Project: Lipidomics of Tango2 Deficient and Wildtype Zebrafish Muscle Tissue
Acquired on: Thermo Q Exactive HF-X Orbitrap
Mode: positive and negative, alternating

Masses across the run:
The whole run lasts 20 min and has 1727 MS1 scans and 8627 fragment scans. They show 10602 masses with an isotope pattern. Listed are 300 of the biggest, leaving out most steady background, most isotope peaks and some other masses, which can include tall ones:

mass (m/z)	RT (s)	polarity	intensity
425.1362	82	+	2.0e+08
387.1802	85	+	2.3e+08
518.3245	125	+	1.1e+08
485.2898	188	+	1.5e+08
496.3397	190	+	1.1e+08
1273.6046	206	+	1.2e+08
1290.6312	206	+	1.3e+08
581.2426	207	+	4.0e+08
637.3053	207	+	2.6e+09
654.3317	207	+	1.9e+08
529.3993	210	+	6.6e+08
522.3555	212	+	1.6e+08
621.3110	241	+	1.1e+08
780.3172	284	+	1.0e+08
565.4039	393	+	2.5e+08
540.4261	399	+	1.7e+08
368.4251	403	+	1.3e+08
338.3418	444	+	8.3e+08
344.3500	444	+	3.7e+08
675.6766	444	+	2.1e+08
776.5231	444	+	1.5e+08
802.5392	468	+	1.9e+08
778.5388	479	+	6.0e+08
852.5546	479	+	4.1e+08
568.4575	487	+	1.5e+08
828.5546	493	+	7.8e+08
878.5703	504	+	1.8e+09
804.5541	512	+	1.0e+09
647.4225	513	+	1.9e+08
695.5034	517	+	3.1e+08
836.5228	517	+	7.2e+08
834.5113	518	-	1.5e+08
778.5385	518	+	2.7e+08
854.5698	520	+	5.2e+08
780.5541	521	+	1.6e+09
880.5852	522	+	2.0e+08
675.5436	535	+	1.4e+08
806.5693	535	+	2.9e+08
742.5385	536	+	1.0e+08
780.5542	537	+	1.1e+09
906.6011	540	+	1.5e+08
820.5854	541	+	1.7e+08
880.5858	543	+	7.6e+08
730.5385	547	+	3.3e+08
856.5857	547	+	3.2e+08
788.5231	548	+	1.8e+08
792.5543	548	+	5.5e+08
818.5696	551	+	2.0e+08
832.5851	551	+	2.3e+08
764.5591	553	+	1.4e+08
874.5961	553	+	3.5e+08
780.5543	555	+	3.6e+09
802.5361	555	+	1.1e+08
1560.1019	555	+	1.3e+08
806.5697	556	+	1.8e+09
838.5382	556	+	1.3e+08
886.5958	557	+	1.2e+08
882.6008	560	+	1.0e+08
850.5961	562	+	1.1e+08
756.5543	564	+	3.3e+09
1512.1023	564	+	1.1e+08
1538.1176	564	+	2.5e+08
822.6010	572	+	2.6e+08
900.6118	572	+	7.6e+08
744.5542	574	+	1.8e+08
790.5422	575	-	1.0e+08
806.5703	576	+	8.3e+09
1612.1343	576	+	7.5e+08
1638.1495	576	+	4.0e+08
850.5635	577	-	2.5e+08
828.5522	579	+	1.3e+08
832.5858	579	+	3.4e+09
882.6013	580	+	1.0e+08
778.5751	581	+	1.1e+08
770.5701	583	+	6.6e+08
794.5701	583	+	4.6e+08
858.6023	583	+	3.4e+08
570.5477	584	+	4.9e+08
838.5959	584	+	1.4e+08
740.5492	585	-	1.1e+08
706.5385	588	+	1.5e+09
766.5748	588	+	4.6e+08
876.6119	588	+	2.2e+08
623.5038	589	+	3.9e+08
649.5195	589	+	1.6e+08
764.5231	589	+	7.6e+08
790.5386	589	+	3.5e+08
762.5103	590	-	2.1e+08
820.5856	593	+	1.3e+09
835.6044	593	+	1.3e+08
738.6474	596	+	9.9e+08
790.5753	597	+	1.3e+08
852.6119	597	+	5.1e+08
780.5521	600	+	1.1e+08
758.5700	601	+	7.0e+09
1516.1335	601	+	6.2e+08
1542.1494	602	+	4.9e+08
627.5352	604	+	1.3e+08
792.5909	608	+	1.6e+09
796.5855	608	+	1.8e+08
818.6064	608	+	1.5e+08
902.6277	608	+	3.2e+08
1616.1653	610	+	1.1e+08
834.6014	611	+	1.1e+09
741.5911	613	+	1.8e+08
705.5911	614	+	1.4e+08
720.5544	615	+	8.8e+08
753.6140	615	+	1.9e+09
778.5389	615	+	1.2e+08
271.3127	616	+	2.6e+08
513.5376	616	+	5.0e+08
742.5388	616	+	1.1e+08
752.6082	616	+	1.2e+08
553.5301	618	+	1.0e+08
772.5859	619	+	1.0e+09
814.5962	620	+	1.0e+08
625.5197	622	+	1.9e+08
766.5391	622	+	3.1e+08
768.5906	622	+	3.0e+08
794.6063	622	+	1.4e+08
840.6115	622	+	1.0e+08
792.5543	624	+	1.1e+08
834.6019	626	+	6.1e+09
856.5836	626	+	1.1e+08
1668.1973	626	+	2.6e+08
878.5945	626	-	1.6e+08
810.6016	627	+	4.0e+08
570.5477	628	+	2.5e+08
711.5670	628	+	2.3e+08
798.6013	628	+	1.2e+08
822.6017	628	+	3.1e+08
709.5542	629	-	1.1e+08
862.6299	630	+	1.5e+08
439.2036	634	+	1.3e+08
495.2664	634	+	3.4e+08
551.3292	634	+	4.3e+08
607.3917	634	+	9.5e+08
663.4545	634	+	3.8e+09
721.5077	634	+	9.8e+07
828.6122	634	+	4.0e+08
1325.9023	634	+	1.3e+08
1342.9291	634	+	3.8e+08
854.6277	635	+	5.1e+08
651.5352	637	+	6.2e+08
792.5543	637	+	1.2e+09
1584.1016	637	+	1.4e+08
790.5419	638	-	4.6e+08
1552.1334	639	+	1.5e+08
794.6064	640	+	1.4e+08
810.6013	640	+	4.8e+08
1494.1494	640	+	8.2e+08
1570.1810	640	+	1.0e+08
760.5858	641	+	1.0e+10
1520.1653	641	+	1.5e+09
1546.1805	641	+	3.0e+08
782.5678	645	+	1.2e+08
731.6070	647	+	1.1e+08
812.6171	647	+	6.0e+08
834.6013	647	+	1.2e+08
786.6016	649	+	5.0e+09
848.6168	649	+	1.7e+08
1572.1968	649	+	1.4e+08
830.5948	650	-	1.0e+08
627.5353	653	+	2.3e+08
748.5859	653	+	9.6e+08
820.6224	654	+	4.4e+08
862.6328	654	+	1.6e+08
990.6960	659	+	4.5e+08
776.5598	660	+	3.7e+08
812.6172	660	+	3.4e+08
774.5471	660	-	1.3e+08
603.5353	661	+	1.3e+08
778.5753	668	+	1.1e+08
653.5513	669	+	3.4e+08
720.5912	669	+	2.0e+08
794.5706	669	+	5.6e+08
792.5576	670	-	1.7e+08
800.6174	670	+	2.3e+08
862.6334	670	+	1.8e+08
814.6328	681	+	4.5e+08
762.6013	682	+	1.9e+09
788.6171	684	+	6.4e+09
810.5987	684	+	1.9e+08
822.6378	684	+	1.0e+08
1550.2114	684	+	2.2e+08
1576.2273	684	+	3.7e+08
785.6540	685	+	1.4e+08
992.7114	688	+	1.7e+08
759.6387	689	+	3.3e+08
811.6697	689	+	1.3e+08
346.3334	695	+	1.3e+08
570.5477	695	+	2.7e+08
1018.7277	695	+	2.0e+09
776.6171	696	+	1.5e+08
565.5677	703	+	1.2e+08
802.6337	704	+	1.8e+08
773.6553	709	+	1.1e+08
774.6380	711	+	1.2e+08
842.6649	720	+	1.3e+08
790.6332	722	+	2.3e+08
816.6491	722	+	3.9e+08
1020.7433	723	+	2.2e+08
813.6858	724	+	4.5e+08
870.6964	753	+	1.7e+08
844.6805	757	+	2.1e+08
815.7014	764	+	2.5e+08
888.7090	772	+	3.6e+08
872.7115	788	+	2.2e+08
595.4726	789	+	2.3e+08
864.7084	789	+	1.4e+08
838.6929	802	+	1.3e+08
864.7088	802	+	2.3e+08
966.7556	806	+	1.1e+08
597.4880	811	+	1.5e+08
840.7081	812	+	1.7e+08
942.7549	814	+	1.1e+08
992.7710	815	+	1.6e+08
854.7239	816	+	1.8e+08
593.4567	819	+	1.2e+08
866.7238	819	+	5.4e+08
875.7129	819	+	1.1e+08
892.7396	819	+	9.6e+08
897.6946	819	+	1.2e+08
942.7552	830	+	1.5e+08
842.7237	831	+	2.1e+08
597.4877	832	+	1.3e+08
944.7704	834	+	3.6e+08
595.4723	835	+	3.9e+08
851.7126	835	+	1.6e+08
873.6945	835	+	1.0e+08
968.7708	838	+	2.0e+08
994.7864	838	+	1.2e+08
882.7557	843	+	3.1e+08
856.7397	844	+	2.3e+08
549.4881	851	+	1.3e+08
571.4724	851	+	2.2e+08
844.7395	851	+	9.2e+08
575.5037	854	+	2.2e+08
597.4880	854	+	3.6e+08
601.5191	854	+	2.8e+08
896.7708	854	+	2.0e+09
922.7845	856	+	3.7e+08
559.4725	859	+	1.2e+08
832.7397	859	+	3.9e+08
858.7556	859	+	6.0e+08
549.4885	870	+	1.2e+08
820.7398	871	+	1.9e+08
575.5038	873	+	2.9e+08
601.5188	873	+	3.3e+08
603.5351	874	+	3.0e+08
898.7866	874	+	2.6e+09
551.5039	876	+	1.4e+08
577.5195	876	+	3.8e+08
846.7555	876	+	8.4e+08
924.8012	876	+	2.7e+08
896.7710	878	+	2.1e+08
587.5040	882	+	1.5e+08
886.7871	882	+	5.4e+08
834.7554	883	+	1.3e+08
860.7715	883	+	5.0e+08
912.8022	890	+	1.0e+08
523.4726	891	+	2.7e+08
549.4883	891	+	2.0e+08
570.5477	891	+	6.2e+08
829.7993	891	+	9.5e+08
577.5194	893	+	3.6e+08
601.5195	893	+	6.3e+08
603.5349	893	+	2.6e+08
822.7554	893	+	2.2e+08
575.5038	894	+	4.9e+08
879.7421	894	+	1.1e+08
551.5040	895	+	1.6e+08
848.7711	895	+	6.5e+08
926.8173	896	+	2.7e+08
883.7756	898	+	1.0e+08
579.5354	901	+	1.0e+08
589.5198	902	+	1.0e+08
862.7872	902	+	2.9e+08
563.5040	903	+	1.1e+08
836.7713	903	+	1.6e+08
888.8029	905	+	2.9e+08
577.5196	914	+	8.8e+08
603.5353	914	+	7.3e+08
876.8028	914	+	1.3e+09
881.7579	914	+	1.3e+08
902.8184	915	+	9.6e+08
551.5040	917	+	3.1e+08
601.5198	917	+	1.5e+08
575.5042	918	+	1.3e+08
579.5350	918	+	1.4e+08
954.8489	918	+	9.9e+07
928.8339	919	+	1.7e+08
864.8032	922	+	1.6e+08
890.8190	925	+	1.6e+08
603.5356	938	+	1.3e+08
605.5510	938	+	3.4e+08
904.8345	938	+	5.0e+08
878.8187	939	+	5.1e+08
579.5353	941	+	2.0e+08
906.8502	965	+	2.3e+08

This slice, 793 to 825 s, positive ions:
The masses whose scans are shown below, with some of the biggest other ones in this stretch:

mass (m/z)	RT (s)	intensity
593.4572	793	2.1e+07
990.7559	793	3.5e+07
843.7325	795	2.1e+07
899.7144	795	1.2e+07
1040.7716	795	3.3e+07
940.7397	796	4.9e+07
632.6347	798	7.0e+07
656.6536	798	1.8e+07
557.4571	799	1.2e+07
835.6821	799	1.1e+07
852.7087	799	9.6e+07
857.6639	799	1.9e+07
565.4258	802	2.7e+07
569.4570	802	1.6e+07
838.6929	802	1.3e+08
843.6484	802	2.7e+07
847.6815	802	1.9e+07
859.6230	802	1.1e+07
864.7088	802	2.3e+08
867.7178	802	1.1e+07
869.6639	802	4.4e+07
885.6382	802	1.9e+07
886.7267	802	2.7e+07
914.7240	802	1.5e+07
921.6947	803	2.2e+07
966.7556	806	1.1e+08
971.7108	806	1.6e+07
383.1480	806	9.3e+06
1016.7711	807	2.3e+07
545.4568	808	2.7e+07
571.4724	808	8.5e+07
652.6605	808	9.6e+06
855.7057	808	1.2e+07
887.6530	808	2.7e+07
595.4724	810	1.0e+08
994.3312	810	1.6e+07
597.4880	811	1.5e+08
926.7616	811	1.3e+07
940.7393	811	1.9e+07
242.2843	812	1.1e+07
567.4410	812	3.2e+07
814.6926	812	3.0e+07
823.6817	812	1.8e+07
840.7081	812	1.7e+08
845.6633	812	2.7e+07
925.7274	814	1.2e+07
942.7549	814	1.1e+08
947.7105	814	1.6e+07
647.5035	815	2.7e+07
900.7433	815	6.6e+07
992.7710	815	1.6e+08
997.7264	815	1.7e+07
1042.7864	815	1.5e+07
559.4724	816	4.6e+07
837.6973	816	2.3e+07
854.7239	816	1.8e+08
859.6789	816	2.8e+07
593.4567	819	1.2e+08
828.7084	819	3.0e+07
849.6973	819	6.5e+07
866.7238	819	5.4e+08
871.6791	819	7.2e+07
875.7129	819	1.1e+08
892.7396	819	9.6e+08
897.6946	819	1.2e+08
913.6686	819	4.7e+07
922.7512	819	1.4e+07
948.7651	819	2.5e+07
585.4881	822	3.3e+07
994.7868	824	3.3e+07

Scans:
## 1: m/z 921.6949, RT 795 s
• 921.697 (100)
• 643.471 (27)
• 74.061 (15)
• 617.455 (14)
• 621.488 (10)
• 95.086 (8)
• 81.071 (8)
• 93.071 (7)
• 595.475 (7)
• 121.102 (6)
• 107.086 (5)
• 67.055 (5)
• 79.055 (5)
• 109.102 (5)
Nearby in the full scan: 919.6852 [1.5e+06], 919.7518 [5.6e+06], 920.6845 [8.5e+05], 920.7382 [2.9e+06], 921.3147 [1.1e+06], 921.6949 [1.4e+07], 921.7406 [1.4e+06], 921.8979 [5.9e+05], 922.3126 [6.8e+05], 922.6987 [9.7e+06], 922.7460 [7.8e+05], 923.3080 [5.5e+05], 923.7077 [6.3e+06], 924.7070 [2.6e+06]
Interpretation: Best ion formula, uncertain: C59H94NaO6+.
Peaks:
  67.055 C5H7+
  79.055 C6H7+
  81.071 C6H9+
  93.071 C7H9+
  95.086 C7H11+
  107.086 C8H11+
  109.102 C8H13+
  121.102 C9H13+
  617.455 C39H62NaO4+
  643.471 C41H64NaO4+
  921.697 C59H94NaO6+ (precursor)

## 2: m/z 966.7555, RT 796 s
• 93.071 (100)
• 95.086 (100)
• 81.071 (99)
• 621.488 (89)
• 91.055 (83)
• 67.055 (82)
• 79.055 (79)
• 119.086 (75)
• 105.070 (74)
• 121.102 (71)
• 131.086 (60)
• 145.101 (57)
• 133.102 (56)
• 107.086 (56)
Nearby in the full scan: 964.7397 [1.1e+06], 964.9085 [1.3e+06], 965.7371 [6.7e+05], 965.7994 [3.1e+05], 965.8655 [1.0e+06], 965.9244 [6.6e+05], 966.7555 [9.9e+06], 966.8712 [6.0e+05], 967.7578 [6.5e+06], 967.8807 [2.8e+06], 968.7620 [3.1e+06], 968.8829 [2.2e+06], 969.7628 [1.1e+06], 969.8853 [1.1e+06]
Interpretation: Composition C63H100NO6+; not identified further. Likely class: Glycerolipids.
Peaks:
  67.055 C5H7+
  79.055 C6H7+
  81.071 C6H9+
  91.055 C7H7+
  93.071 C7H9+
  95.086 C7H11+
  105.070 C8H9+
  107.086 C8H11+
  119.086 C9H11+
  121.102 C9H13+
  131.086 C10H11+
  133.102 C10H13+
  145.101 C11H13+
  621.488 C41H65O4+

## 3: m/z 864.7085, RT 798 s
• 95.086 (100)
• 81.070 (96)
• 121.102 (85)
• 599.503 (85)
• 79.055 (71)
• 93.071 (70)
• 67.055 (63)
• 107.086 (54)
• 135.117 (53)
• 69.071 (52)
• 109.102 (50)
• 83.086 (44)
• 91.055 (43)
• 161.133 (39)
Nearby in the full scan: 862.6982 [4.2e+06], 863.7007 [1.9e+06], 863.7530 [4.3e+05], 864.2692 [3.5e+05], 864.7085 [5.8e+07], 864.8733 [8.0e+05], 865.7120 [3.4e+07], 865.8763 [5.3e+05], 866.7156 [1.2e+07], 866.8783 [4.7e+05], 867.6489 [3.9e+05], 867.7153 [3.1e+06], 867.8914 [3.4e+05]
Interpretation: Level 3: TG 52:8 | C55H90O6 | [M+NH4]+. Sum composition; the individual chains are not resolved.
Peaks:
  67.055 C5H7+
  69.071 C5H9+
  79.055 C6H7+
  81.070 C6H9+
  83.086 C6H11+
  91.055 C7H7+
  93.071 C7H9+
  95.086 C7H11+
  107.086 C8H11+
  109.102 C8H13+
  121.102 C9H13+
  135.117 C10H15+
  161.133 C12H17+
  599.503 C39H67O4+

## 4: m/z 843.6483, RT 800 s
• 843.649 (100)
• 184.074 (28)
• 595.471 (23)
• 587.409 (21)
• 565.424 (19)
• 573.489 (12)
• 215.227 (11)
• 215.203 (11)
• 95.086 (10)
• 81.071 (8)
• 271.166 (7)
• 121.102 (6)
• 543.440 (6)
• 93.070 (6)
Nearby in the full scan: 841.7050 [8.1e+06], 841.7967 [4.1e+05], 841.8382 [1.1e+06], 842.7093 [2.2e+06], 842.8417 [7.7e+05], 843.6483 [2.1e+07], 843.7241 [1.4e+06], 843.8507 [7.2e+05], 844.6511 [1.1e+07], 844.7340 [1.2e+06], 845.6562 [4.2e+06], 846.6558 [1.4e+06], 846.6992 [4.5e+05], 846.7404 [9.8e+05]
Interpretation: By mass alone: 121.102 C9H13+, 95.086 C7H11+, 93.070 C7H9+, 81.071 C6H9+.

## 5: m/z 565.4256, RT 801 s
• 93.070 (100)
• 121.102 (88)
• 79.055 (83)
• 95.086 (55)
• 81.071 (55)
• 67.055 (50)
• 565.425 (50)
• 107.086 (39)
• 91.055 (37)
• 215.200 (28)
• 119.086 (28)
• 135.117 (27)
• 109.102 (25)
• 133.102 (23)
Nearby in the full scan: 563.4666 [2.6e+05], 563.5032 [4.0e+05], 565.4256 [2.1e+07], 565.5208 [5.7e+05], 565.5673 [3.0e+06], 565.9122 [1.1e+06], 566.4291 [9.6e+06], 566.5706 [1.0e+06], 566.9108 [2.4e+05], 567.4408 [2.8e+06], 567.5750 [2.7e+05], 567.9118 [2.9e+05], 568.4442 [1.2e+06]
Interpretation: Best ion formula, uncertain: C35H58NaO4+. Another ion of the same compound would help confirm this.
Peaks:
  67.055 C5H7+
  79.055 C6H7+
  81.071 C6H9+
  91.055 C7H7+
  93.070 C7H9+
  95.086 C7H11+
  107.086 C8H11+
  109.102 C8H13+
  119.086 C9H11+
  121.102 C9H13+
  133.102 C10H13+
  135.117 C10H15+
  565.425 C35H58NaO4+ (precursor)

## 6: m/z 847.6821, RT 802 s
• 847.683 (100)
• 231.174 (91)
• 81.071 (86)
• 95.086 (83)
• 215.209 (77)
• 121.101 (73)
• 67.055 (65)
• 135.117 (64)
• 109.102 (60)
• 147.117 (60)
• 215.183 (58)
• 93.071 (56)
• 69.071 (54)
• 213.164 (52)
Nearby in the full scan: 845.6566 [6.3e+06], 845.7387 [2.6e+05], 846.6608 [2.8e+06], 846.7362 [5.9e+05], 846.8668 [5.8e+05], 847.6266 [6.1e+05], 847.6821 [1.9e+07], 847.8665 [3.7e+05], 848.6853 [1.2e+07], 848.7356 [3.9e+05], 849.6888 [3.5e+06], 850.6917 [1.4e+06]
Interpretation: Comes out with scan 3, and the two masses fit one molecule, C55H90O6, as [M+NH4]+ there and [M+H]+ here. From this scan alone: By mass alone: 147.117 C11H15+, 135.117 C10H15+, 121.101 C9H13+, 109.102 C8H13+, 95.086 C7H11+, 93.071 C7H9+, 81.071 C6H9+, 69.071 C5H9+, 67.055 C5H7+.

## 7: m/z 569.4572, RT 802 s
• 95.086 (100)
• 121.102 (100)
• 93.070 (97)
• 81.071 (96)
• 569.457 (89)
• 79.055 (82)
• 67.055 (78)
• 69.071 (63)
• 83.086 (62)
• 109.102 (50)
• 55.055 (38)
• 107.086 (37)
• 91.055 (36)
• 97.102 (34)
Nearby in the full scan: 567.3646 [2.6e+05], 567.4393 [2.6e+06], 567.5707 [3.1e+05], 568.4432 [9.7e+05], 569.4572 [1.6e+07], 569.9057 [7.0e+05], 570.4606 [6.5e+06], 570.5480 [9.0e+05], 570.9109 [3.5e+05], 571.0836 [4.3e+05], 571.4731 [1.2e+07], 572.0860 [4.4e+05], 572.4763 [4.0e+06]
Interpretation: Best ion formula, uncertain: C37H61O4+.
Peaks:
  55.055 C4H7+
  67.055 C5H7+
  69.071 C5H9+
  79.055 C6H7+
  81.071 C6H9+
  83.086 C6H11+
  91.055 C7H7+
  93.070 C7H9+
  95.086 C7H11+
  97.102 C7H13+
  107.086 C8H11+
  109.102 C8H13+
  121.102 C9H13+
  569.457 C37H61O4+ (precursor)

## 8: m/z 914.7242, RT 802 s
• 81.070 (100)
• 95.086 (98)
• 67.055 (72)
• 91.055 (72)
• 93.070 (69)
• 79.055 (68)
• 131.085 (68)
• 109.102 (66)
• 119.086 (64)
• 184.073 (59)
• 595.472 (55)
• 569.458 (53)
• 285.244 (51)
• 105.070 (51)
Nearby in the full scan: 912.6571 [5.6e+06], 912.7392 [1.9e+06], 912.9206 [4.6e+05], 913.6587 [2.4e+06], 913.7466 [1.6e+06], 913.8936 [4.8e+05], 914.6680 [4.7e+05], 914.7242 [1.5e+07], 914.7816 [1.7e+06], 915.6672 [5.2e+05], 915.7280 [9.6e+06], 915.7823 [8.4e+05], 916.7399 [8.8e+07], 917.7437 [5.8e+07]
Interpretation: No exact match. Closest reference: TG 58:12 ([M+NH4]+ 940.7389), shifted by -26.0157 (-C2H2). So [M+NH4]+ of C59H92O6. Probably C2H2 fewer; the site is not known. Treat the relationship as a lead only.
Peaks:
  67.055 C5H7+
  79.055 C6H7+
  81.070 C6H9+
  91.055 C7H7+
  93.070 C7H9+
  95.086 C7H11+
  105.070 C8H9+
  109.102 C8H13+
  119.086 C9H11+
  131.085 C10H11+
  285.244 C17H33O3+
  569.458 C37H61O4+
  595.472 C39H63O4+

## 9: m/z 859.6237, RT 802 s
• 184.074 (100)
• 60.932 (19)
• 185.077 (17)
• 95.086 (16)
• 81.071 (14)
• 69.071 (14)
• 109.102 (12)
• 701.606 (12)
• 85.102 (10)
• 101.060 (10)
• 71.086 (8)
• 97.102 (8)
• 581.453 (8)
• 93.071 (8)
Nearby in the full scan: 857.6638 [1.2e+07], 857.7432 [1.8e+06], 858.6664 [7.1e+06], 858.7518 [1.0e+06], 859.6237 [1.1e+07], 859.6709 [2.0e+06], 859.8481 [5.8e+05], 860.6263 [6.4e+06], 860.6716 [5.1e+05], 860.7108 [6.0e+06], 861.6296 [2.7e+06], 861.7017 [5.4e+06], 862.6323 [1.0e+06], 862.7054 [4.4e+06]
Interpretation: By mass alone: 109.102 C8H13+, 101.060 C5H9O2+, 97.102 C7H13+, 95.086 C7H11+, 93.071 C7H9+, 85.102 C6H13+, 81.071 C6H9+, 71.086 C5H11+, 69.071 C5H9+.

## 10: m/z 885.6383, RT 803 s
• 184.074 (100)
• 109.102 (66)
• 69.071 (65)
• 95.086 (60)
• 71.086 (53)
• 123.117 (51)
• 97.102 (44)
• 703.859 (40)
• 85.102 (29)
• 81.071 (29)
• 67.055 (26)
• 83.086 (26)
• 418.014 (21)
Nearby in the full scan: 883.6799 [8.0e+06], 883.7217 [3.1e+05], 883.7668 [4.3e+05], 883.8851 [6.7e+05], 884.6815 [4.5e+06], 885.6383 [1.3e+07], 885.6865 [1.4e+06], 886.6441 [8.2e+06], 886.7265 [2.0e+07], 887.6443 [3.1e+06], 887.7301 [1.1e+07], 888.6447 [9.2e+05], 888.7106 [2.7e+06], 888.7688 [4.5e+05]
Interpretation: Appears at about the same time as scan 3, and together they fit one molecule, C55H90O6, as [M+NH4]+ there and [M+K]+ here. Without that clue: By mass alone: 123.117 C9H15+, 109.102 C8H13+, 97.102 C7H13+, 95.086 C7H11+, 85.102 C6H13+, 83.086 C6H11+, 81.071 C6H9+, 71.086 C5H11+, 69.071 C5H9+, 67.055 C5H7+.

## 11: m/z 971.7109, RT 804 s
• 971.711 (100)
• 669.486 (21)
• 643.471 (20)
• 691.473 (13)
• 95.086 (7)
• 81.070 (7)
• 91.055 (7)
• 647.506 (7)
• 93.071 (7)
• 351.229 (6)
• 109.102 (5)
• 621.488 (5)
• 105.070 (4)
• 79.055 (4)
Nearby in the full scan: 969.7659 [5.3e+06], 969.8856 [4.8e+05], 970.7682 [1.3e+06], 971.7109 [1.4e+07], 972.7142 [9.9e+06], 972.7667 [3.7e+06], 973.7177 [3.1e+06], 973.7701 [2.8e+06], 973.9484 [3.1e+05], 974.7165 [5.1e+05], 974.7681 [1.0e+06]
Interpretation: Best ion formula, uncertain: C63H96NaO6+.
Peaks:
  79.055 C6H7+
  81.070 C6H9+
  91.055 C7H7+
  93.071 C7H9+
  95.086 C7H11+
  105.070 C8H9+
  109.102 C8H13+
  351.229 C22H32NaO2+
  669.486 C43H66NaO4+
  971.711 C63H96NaO6+ (precursor)

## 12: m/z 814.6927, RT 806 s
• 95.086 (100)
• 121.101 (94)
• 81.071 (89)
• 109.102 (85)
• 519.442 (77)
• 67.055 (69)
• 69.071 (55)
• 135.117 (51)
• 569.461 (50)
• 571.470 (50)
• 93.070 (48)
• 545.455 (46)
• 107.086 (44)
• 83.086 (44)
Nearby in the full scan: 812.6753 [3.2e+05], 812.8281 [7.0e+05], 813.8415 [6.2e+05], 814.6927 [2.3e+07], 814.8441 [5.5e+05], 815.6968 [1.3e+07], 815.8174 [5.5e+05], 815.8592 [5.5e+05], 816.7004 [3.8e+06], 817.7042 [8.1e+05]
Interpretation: triacylglycerol; TG 48:5; C51H88O6; [M+NH4]+.
Peaks:
  67.055 C5H7+
  69.071 C5H9+
  81.071 C6H9+
  83.086 C6H11+
  93.070 C7H9+
  95.086 C7H11+
  107.086 C8H11+
  109.102 C8H13+
  121.101 C9H13+
  135.117 C10H15+
  519.442 C33H59O4+
  569.461 C37H61O4+

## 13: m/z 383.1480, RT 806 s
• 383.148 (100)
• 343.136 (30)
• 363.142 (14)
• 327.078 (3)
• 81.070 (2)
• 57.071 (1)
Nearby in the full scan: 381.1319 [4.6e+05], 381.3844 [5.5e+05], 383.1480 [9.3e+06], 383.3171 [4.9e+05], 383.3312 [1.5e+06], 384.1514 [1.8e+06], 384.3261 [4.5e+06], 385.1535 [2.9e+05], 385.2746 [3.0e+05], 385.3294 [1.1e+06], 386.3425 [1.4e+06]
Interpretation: Neutral losses: HF to 363.142. By mass alone: 81.070 C6H9+.

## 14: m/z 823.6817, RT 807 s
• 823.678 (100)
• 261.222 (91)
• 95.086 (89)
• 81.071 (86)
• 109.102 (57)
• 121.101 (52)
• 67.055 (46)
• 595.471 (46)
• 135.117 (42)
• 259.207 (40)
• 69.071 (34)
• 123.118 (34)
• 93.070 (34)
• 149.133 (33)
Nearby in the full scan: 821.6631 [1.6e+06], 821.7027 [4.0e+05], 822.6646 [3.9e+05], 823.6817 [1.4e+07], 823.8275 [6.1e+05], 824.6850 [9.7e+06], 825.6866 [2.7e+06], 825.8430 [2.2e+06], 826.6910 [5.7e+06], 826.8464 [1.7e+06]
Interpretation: By mass alone: 149.133 C11H17+, 135.117 C10H15+, 123.118 C9H15+, 121.101 C9H13+, 109.102 C8H13+, 95.086 C7H11+, 93.070 C7H9+, 81.071 C6H9+, 69.071 C5H9+, 67.055 C5H7+.

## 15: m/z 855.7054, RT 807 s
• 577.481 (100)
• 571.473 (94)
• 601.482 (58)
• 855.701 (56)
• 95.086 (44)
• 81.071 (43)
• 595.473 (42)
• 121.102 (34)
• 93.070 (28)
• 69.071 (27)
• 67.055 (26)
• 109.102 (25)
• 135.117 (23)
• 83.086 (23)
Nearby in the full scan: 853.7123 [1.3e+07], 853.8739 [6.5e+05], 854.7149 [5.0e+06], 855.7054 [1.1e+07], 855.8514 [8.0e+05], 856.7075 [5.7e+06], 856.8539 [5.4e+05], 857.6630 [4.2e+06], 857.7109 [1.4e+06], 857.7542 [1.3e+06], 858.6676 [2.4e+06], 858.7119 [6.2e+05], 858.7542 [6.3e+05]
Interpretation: By mass alone: 135.117 C10H15+, 121.102 C9H13+, 109.102 C8H13+, 95.086 C7H11+, 93.070 C7H9+, 83.086 C6H11+, 81.071 C6H9+, 69.071 C5H9+, 67.055 C5H7+.

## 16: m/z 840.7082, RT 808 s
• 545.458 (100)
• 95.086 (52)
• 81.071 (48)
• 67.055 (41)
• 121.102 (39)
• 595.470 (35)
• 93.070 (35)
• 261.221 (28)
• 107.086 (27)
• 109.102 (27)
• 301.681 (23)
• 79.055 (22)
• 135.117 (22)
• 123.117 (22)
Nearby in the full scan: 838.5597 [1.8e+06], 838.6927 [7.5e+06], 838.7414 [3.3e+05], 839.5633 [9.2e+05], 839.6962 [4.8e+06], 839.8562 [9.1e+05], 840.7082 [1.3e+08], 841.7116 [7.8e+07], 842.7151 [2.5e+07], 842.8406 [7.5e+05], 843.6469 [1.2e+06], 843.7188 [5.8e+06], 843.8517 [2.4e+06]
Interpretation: Level 3: TG 50:6 | C53H90O6 | [M+NH4]+. Sum composition; the individual chains are not resolved.
Peaks:
  67.055 C5H7+
  79.055 C6H7+
  81.071 C6H9+
  93.070 C7H9+
  95.086 C7H11+
  107.086 C8H11+
  109.102 C8H13+
  121.102 C9H13+
  123.117 C9H15+
  135.117 C10H15+
  261.221 C18H29O+
  545.458 C35H61O4+

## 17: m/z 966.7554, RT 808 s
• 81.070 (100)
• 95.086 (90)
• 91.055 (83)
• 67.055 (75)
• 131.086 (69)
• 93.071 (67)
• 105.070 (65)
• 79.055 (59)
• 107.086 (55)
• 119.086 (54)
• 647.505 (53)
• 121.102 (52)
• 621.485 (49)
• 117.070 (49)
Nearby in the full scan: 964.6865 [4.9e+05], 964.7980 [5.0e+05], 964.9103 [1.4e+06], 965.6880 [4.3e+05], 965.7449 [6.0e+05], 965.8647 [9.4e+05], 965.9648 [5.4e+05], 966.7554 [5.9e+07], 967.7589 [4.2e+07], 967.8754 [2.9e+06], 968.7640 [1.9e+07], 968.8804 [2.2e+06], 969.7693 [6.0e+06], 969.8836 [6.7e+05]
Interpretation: Ion C63H100NO6+, likely [M+NH4]+ of C63H96O6; structure open. Likely class: Glycerolipids.
Peaks:
  67.055 C5H7+
  79.055 C6H7+
  81.070 C6H9+
  91.055 C7H7+
  93.071 C7H9+
  95.086 C7H11+
  105.070 C8H9+
  107.086 C8H11+
  117.070 C9H9+
  119.086 C9H11+
  121.102 C9H13+
  131.086 C10H11+
  647.505 C43H67O4+

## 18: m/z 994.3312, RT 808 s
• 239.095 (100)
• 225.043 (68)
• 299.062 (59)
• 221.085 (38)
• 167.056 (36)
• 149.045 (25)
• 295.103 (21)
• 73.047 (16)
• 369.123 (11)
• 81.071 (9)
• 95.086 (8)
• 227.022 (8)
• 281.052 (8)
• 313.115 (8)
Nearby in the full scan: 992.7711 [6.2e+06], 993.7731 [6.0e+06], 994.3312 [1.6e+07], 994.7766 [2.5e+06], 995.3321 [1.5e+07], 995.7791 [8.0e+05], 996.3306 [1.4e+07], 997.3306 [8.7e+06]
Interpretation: Likely siloxane background ion.

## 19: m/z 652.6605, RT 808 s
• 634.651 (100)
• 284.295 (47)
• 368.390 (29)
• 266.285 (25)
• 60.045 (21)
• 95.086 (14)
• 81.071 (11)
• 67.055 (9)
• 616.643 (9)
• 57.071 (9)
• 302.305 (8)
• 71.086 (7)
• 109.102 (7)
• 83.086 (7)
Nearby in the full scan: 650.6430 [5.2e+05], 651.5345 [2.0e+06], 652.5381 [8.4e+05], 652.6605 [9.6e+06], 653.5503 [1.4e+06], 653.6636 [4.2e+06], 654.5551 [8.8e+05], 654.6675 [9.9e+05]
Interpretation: Level 3: C42H85NO3 | [M+H]+ | Cer 42:0;O2 or isomer. Only the total of carbons and double bonds is known. (ceramide).
Peaks:
  95.086 C7H11+
  109.102 C8H13+
  266.285 C18H36N+
  284.295 C18H38NO+
  368.390 C24H50NO+
  616.643 C42H82NO+ (2 H2O lost)
  634.651 C42H84NO2+ (H2O lost)

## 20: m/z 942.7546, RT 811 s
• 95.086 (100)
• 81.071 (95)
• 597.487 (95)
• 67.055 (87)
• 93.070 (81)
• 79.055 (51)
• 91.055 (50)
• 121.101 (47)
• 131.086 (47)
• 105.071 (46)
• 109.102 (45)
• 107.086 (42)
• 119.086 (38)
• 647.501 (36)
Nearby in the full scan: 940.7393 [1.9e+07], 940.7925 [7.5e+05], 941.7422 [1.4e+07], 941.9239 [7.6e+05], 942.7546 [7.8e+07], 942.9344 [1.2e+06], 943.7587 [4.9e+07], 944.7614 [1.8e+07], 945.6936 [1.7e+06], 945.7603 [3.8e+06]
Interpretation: triacylglycerol; TG 58:11; C61H96O6; [M+NH4]+. Sum composition; the individual chains are not resolved.
Peaks:
  67.055 C5H7+
  79.055 C6H7+
  81.071 C6H9+
  91.055 C7H7+
  93.070 C7H9+
  95.086 C7H11+
  105.071 C8H9+
  107.086 C8H11+
  109.102 C8H13+
  119.086 C9H11+
  121.101 C9H13+
  131.086 C10H11+
  597.487 C39H65O4+

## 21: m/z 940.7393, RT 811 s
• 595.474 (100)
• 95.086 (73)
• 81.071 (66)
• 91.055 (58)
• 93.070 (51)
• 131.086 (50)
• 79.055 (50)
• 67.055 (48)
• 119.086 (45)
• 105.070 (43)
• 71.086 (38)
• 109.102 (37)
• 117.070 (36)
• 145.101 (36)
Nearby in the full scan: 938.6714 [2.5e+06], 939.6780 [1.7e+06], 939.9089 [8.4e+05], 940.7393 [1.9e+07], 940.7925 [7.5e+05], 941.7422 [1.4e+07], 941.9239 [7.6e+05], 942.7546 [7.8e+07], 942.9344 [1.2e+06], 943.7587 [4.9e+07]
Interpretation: Best ion formula, uncertain: C61H98NO6+.
Peaks:
  67.055 C5H7+
  71.086 C5H11+
  79.055 C6H7+
  81.071 C6H9+
  91.055 C7H7+
  93.070 C7H9+
  95.086 C7H11+
  105.070 C8H9+
  109.102 C8H13+
  117.070 C9H9+
  119.086 C9H11+
  131.086 C10H11+
  145.101 C11H13+
  595.474 C39H63O4+

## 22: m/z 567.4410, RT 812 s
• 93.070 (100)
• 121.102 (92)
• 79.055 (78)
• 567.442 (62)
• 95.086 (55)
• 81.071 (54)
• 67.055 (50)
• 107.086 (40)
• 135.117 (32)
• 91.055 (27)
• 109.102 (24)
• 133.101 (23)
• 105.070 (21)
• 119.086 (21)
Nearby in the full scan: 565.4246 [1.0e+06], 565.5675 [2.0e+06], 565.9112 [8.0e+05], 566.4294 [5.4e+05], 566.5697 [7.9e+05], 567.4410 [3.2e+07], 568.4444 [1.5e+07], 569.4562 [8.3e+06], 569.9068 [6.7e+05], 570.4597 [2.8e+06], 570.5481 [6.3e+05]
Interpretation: Composition C37H59O4+; not identified further.
Peaks:
  67.055 C5H7+
  79.055 C6H7+
  81.071 C6H9+
  91.055 C7H7+
  93.070 C7H9+
  95.086 C7H11+
  105.070 C8H9+
  107.086 C8H11+
  109.102 C8H13+
  119.086 C9H11+
  121.102 C9H13+
  133.101 C10H13+
  135.117 C10H15+
  567.442 C37H59O4+ (precursor)

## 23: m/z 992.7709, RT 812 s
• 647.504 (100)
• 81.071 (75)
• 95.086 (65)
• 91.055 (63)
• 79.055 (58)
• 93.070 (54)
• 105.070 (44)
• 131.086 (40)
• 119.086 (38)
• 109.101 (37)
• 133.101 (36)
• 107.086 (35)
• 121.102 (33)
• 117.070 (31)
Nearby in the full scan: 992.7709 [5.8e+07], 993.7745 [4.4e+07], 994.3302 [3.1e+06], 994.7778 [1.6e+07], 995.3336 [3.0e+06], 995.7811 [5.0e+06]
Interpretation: Lipid: TG 62:14 (C65H98O6, [M+NH4]+). Sum composition; the individual chains are not resolved.
Peaks:
  79.055 C6H7+
  81.071 C6H9+
  91.055 C7H7+
  93.070 C7H9+
  95.086 C7H11+
  105.070 C8H9+
  107.086 C8H11+
  109.101 C8H13+
  117.070 C9H9+
  119.086 C9H11+
  121.102 C9H13+
  131.086 C10H11+
  133.101 C10H13+
  647.504 C43H67O4+

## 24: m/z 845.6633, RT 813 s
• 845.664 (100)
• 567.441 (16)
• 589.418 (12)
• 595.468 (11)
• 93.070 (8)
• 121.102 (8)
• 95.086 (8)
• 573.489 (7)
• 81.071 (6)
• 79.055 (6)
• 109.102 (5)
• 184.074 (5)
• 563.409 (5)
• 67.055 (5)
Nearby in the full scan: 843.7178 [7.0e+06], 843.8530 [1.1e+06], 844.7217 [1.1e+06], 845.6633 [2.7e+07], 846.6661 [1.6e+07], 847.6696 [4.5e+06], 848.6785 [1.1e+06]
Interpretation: Appears at about the same time as scan 16, and together they fit one molecule, C53H90O6, as [M+NH4]+ there and [M+Na]+ here. Going by this scan only: By mass alone: 121.102 C9H13+, 109.102 C8H13+, 95.086 C7H11+, 93.070 C7H9+, 81.071 C6H9+, 79.055 C6H7+, 67.055 C5H7+.

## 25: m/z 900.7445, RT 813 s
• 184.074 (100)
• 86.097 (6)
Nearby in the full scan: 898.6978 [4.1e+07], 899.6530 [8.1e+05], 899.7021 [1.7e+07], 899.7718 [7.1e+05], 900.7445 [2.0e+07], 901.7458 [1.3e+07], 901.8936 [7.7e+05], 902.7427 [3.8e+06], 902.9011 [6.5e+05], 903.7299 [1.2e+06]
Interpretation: Ion C52H103NO8P+, likely [M+H]+ of C52H102NO8P; structure open. Likely class: Glycerophospholipids.
Peaks:
  86.097 C5H12N+
  184.074 C5H15NO4P+

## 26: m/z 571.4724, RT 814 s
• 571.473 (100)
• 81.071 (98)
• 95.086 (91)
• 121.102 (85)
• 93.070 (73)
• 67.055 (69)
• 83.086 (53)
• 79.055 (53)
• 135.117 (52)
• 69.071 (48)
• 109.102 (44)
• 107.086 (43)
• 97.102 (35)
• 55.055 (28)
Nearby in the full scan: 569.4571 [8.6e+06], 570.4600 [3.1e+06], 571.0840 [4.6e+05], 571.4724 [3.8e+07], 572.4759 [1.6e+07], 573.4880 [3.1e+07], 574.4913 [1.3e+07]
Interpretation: Composition C37H63O4+; not identified further. Likely class: Glycerolipids.
Peaks:
  55.055 C4H7+
  67.055 C5H7+
  69.071 C5H9+
  79.055 C6H7+
  81.071 C6H9+
  83.086 C6H11+
  93.070 C7H9+
  95.086 C7H11+
  97.102 C7H13+
  107.086 C8H11+
  109.102 C8H13+
  121.102 C9H13+
  135.117 C10H15+
  571.473 C37H63O4+ (precursor)

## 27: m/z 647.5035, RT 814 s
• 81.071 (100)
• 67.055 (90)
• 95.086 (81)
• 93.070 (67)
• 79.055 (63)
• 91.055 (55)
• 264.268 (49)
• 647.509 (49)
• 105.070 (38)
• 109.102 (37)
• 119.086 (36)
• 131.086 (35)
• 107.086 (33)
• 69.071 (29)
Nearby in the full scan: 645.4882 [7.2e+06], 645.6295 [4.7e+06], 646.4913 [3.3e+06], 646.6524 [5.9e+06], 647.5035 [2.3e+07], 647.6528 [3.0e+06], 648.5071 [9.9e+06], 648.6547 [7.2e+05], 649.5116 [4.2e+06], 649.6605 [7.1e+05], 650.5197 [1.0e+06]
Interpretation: Comes out with scan 23, whose fragments include this mass, so it may be a piece formed before the scan. Going by this scan only: Ion C43H67O4+, likely [M+H-H2O]+ of C43H68O5; structure open.
Peaks:
  67.055 C5H7+
  69.071 C5H9+
  79.055 C6H7+
  81.071 C6H9+
  91.055 C7H7+
  93.070 C7H9+
  95.086 C7H11+
  105.070 C8H9+
  107.086 C8H11+
  109.102 C8H13+
  119.086 C9H11+
  131.086 C10H11+
  647.509 C43H67O4+ (precursor)

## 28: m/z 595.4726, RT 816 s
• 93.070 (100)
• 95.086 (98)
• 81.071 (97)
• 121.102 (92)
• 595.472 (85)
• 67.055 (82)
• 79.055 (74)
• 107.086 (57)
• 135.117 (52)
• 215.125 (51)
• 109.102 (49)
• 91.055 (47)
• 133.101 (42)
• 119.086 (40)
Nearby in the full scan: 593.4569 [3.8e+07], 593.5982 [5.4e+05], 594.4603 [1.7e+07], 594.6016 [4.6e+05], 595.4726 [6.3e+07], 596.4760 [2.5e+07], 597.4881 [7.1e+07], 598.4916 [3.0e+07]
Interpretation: Composition C39H63O4+; not identified further. Likely class: Glycerolipids.
Peaks:
  67.055 C5H7+
  79.055 C6H7+
  81.071 C6H9+
  91.055 C7H7+
  93.070 C7H9+
  95.086 C7H11+
  107.086 C8H11+
  109.102 C8H13+
  119.086 C9H11+
  121.102 C9H13+
  133.101 C10H13+
  135.117 C10H15+
  595.472 C39H63O4+ (precursor)

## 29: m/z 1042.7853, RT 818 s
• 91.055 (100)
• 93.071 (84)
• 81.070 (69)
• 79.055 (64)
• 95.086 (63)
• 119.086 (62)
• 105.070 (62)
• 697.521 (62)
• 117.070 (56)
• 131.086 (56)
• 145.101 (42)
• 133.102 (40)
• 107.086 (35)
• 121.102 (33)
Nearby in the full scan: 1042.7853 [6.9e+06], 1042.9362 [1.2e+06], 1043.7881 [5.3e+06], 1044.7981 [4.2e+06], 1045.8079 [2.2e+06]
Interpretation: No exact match. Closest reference: TG 60:13 ([M+NH4]+ 966.7545), shifted by +76.0313 (+C6H4). Likely C69H100O6, observed as [M+NH4]+. The link is tentative.
Peaks:
  91.055 C7H7+
  93.071 C7H9+
  95.086 C7H11+
  105.070 C8H9+
  107.086 C8H11+
  117.070 C9H9+
  119.086 C9H11+
  121.102 C9H13+
  131.086 C10H11+
  133.102 C10H13+
  145.101 C11H13+
  697.521 C47H69O4+

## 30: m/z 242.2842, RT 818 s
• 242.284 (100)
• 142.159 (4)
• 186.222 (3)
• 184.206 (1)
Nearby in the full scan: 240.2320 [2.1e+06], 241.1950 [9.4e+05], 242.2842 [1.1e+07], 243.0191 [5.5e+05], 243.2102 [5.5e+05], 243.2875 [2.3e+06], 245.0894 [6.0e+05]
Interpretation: [M]+ of C16H36N; probably Tetrabutylammonium, CCCC[N+](CCCC)(CCCC)CCCC or a near isomer. Likely class: Organonitrogen compounds.
Peaks:
  142.159 C9H20N+
  184.206 C12H26N+ (C4H10 lost)
  186.222 C12H28N+ (C4H8 lost)
  242.284 C16H36N+ (precursor)
Ranked candidates for C16H36N [M]+:
  Tetrabutylammonium, CCCC[N+](CCCC)(CCCC)CCCC (48%)
  something else (52%)

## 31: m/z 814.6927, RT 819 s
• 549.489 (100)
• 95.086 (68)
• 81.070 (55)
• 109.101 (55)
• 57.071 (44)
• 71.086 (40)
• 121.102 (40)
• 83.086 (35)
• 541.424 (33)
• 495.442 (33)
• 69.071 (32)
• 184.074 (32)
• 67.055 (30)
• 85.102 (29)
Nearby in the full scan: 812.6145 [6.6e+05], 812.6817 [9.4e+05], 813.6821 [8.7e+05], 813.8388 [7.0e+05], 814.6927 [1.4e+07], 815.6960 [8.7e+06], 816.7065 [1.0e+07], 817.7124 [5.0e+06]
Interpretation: triacylglycerol; TG 48:5; C51H88O6; [M+NH4]+. Only the total of carbons and double bonds is known.
Peaks:
  57.071 C4H9+
  67.055 C5H7+
  69.071 C5H9+
  71.086 C5H11+
  81.070 C6H9+
  83.086 C6H11+
  85.102 C6H13+
  95.086 C7H11+
  109.101 C8H13+
  121.102 C9H13+
  495.442 C31H59O4+
  549.489 C35H65O4+

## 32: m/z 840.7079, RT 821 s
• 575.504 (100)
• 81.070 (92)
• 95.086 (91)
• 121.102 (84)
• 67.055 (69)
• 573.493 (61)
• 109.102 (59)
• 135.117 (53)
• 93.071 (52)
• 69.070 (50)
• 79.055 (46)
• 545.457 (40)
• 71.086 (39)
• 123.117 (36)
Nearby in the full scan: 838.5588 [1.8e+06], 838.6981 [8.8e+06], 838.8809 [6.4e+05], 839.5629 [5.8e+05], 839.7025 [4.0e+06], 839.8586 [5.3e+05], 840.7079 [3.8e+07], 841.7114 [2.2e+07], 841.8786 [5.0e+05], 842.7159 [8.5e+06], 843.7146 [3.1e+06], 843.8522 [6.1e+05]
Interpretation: triacylglycerol; TG 50:6; C53H90O6; [M+NH4]+.
Peaks:
  67.055 C5H7+
  69.070 C5H9+
  71.086 C5H11+
  79.055 C6H7+
  81.070 C6H9+
  93.071 C7H9+
  95.086 C7H11+
  109.102 C8H13+
  121.102 C9H13+
  123.117 C9H15+
  135.117 C10H15+
  545.457 C35H61O4+
  573.493 C37H65O4+
  575.504 C37H67O4+

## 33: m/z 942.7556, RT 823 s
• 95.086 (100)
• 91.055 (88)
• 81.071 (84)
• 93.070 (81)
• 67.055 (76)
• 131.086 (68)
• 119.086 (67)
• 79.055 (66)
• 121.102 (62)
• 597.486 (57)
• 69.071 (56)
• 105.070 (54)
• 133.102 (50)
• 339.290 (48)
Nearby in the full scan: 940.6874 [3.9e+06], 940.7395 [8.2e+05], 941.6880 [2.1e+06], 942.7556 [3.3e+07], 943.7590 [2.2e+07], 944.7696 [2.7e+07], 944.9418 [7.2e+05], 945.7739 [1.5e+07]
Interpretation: Ion C61H100NO6+, likely [M+NH4]+ of C61H96O6; structure open. Likely class: Glycerolipids.
Peaks:
  67.055 C5H7+
  69.071 C5H9+
  79.055 C6H7+
  81.071 C6H9+
  91.055 C7H7+
  93.070 C7H9+
  95.086 C7H11+
  105.070 C8H9+
  119.086 C9H11+
  121.102 C9H13+
  131.086 C10H11+
  133.102 C10H13+
  339.290 C21H39O3+

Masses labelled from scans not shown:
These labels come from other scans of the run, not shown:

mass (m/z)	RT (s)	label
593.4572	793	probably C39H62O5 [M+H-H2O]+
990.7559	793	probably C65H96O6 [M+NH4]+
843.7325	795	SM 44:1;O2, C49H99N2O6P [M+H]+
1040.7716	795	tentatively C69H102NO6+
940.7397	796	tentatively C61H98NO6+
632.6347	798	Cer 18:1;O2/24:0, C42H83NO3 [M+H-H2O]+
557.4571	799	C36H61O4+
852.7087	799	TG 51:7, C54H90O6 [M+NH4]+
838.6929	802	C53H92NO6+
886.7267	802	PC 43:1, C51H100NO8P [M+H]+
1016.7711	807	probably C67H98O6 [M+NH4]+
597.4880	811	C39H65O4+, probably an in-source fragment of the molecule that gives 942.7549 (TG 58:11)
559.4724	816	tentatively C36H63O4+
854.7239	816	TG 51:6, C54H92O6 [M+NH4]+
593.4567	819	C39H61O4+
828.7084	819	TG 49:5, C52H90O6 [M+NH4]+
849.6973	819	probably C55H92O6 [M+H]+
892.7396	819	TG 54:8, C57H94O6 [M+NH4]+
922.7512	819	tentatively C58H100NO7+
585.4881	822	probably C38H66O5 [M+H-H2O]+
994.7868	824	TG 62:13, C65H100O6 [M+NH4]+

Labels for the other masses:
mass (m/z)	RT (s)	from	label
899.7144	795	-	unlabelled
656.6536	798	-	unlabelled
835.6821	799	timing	probably [M+H]+ of the molecule that gives 852.7087 (TG 51:7)
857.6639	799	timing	probably [M+Na]+ of the molecule that gives 852.7087 (TG 51:7)
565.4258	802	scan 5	tentatively C35H58NaO4+
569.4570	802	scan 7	tentatively C37H61O4+
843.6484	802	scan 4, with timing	probably [M+Na]+ of the molecule that gives 838.6929 (C53H88O6)
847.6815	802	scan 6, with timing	probably [M+H]+ of the molecule that gives 864.7088 (TG 52:8)
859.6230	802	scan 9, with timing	probably [M+K]+ of the molecule that gives 838.6929 (C53H88O6)
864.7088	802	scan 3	TG 52:8, C55H90O6 [M+NH4]+
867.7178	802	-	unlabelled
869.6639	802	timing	probably [M+Na]+ of the molecule that gives 864.7088 (TG 52:8)
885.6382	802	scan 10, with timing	probably [M+K]+ of the molecule that gives 864.7088 (TG 52:8)
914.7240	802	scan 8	probably C59H92O6 [M+NH4]+
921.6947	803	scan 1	tentatively C59H94NaO6+
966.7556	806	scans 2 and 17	probably C63H96O6 [M+NH4]+
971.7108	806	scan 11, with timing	probably [M+Na]+ of the molecule that gives 966.7556 (C63H96O6)
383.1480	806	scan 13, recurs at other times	unlabelled (perhaps background, or a peak's tail)
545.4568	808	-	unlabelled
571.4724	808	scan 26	C37H63O4+
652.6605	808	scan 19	tentatively Cer 42:0;O2 or an isomer, C42H85NO3 [M+H]+
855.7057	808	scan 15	unlabelled
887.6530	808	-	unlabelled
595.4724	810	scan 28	C39H63O4+
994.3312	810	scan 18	probably a siloxane background ion
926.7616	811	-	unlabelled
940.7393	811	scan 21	tentatively C61H98NO6+
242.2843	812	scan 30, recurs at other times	likely Tetrabutylammonium or an isomer, C16H36N [M]+, usually a lab contaminant (perhaps background, or a peak's tail)
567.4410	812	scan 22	C37H59O4+
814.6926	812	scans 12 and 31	TG 48:5, C51H88O6 [M+NH4]+
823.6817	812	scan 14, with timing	probably [M+H]+ of the molecule that gives 840.7081 (TG 50:6)
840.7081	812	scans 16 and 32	TG 50:6, C53H90O6 [M+NH4]+
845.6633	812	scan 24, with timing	probably [M+Na]+ of the molecule that gives 840.7081 (TG 50:6)
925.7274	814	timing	probably [M+H]+ of the molecule that gives 942.7549 (TG 58:11)
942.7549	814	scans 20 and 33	TG 58:11, C61H96O6 [M+NH4]+
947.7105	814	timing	probably [M+Na]+ of the molecule that gives 942.7549 (TG 58:11)
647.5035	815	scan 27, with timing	C43H67O4+, probably an in-source fragment of the molecule that gives 992.7710 (TG 62:14)
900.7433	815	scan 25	probably C52H102NO8P [M+H]+
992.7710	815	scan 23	TG 62:14, C65H98O6 [M+NH4]+
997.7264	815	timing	probably [M+Na]+ of the molecule that gives 992.7710 (TG 62:14)
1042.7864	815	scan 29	probably C69H100O6 [M+NH4]+
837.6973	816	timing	probably [M+H]+ of the molecule that gives 854.7239 (TG 51:6)
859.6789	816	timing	probably [M+Na]+ of the molecule that gives 854.7239 (TG 51:6)
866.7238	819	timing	probably [M+NH4]+ of the molecule that gives 849.6973 (C55H92O6)
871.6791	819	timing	probably [M+Na]+ of the molecule that gives 849.6973 (C55H92O6)
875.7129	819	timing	probably [M+H]+ of the molecule that gives 892.7396 (TG 54:8)
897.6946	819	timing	probably [M+Na]+ of the molecule that gives 892.7396 (TG 54:8)
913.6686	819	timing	probably [M+K]+ of the molecule that gives 892.7396 (TG 54:8)
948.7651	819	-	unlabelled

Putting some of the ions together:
- At 799 s, 3 masses probably come from one molecule, TG 51:7 (C54H90O6): 852.7087 [M+NH4]+, 835.6821 [M+H]+ and 857.6639 [M+Na]+.
- At 802 s, 4 masses probably come from one molecule, TG 52:8 (C55H90O6): 864.7088 [M+NH4]+, 847.6815 [M+H]+, 869.6639 [M+Na]+ and 885.6382 [M+K]+.
- At 802 s, 3 masses probably come from one molecule, C53H88O6: 838.6929 [M+NH4]+, 843.6484 [M+Na]+ and 859.6230 [M+K]+.
- At 806 s, 2 masses probably come from one molecule, C63H96O6: 966.7556 [M+NH4]+ and 971.7108 [M+Na]+.
- At 812 s, 3 masses probably come from one molecule, TG 50:6 (C53H90O6): 840.7081 [M+NH4]+, 823.6817 [M+H]+ and 845.6633 [M+Na]+.
- At 814 s, 4 masses probably come from one molecule, TG 58:11 (C61H96O6): 942.7549 [M+NH4]+, 925.7274 [M+H]+, 947.7105 [M+Na]+ and 597.4880 fragment.
- At 815 s, 3 masses probably come from one molecule, TG 62:14 (C65H98O6): 992.7710 [M+NH4]+, 997.7264 [M+Na]+ and 647.5035 fragment.
- At 816 s, 3 masses probably come from one molecule, TG 51:6 (C54H92O6): 854.7239 [M+NH4]+, 837.6973 [M+H]+ and 859.6789 [M+Na]+.
- At 819 s, 4 masses probably come from one molecule, TG 54:8 (C57H94O6): 892.7396 [M+NH4]+, 875.7129 [M+H]+, 897.6946 [M+Na]+ and 913.6686 [M+K]+.
- At 819 s, 3 masses probably come from one molecule, C55H92O6: 849.6973 [M+H]+, 871.6791 [M+Na]+ and 866.7238 [M+NH4]+.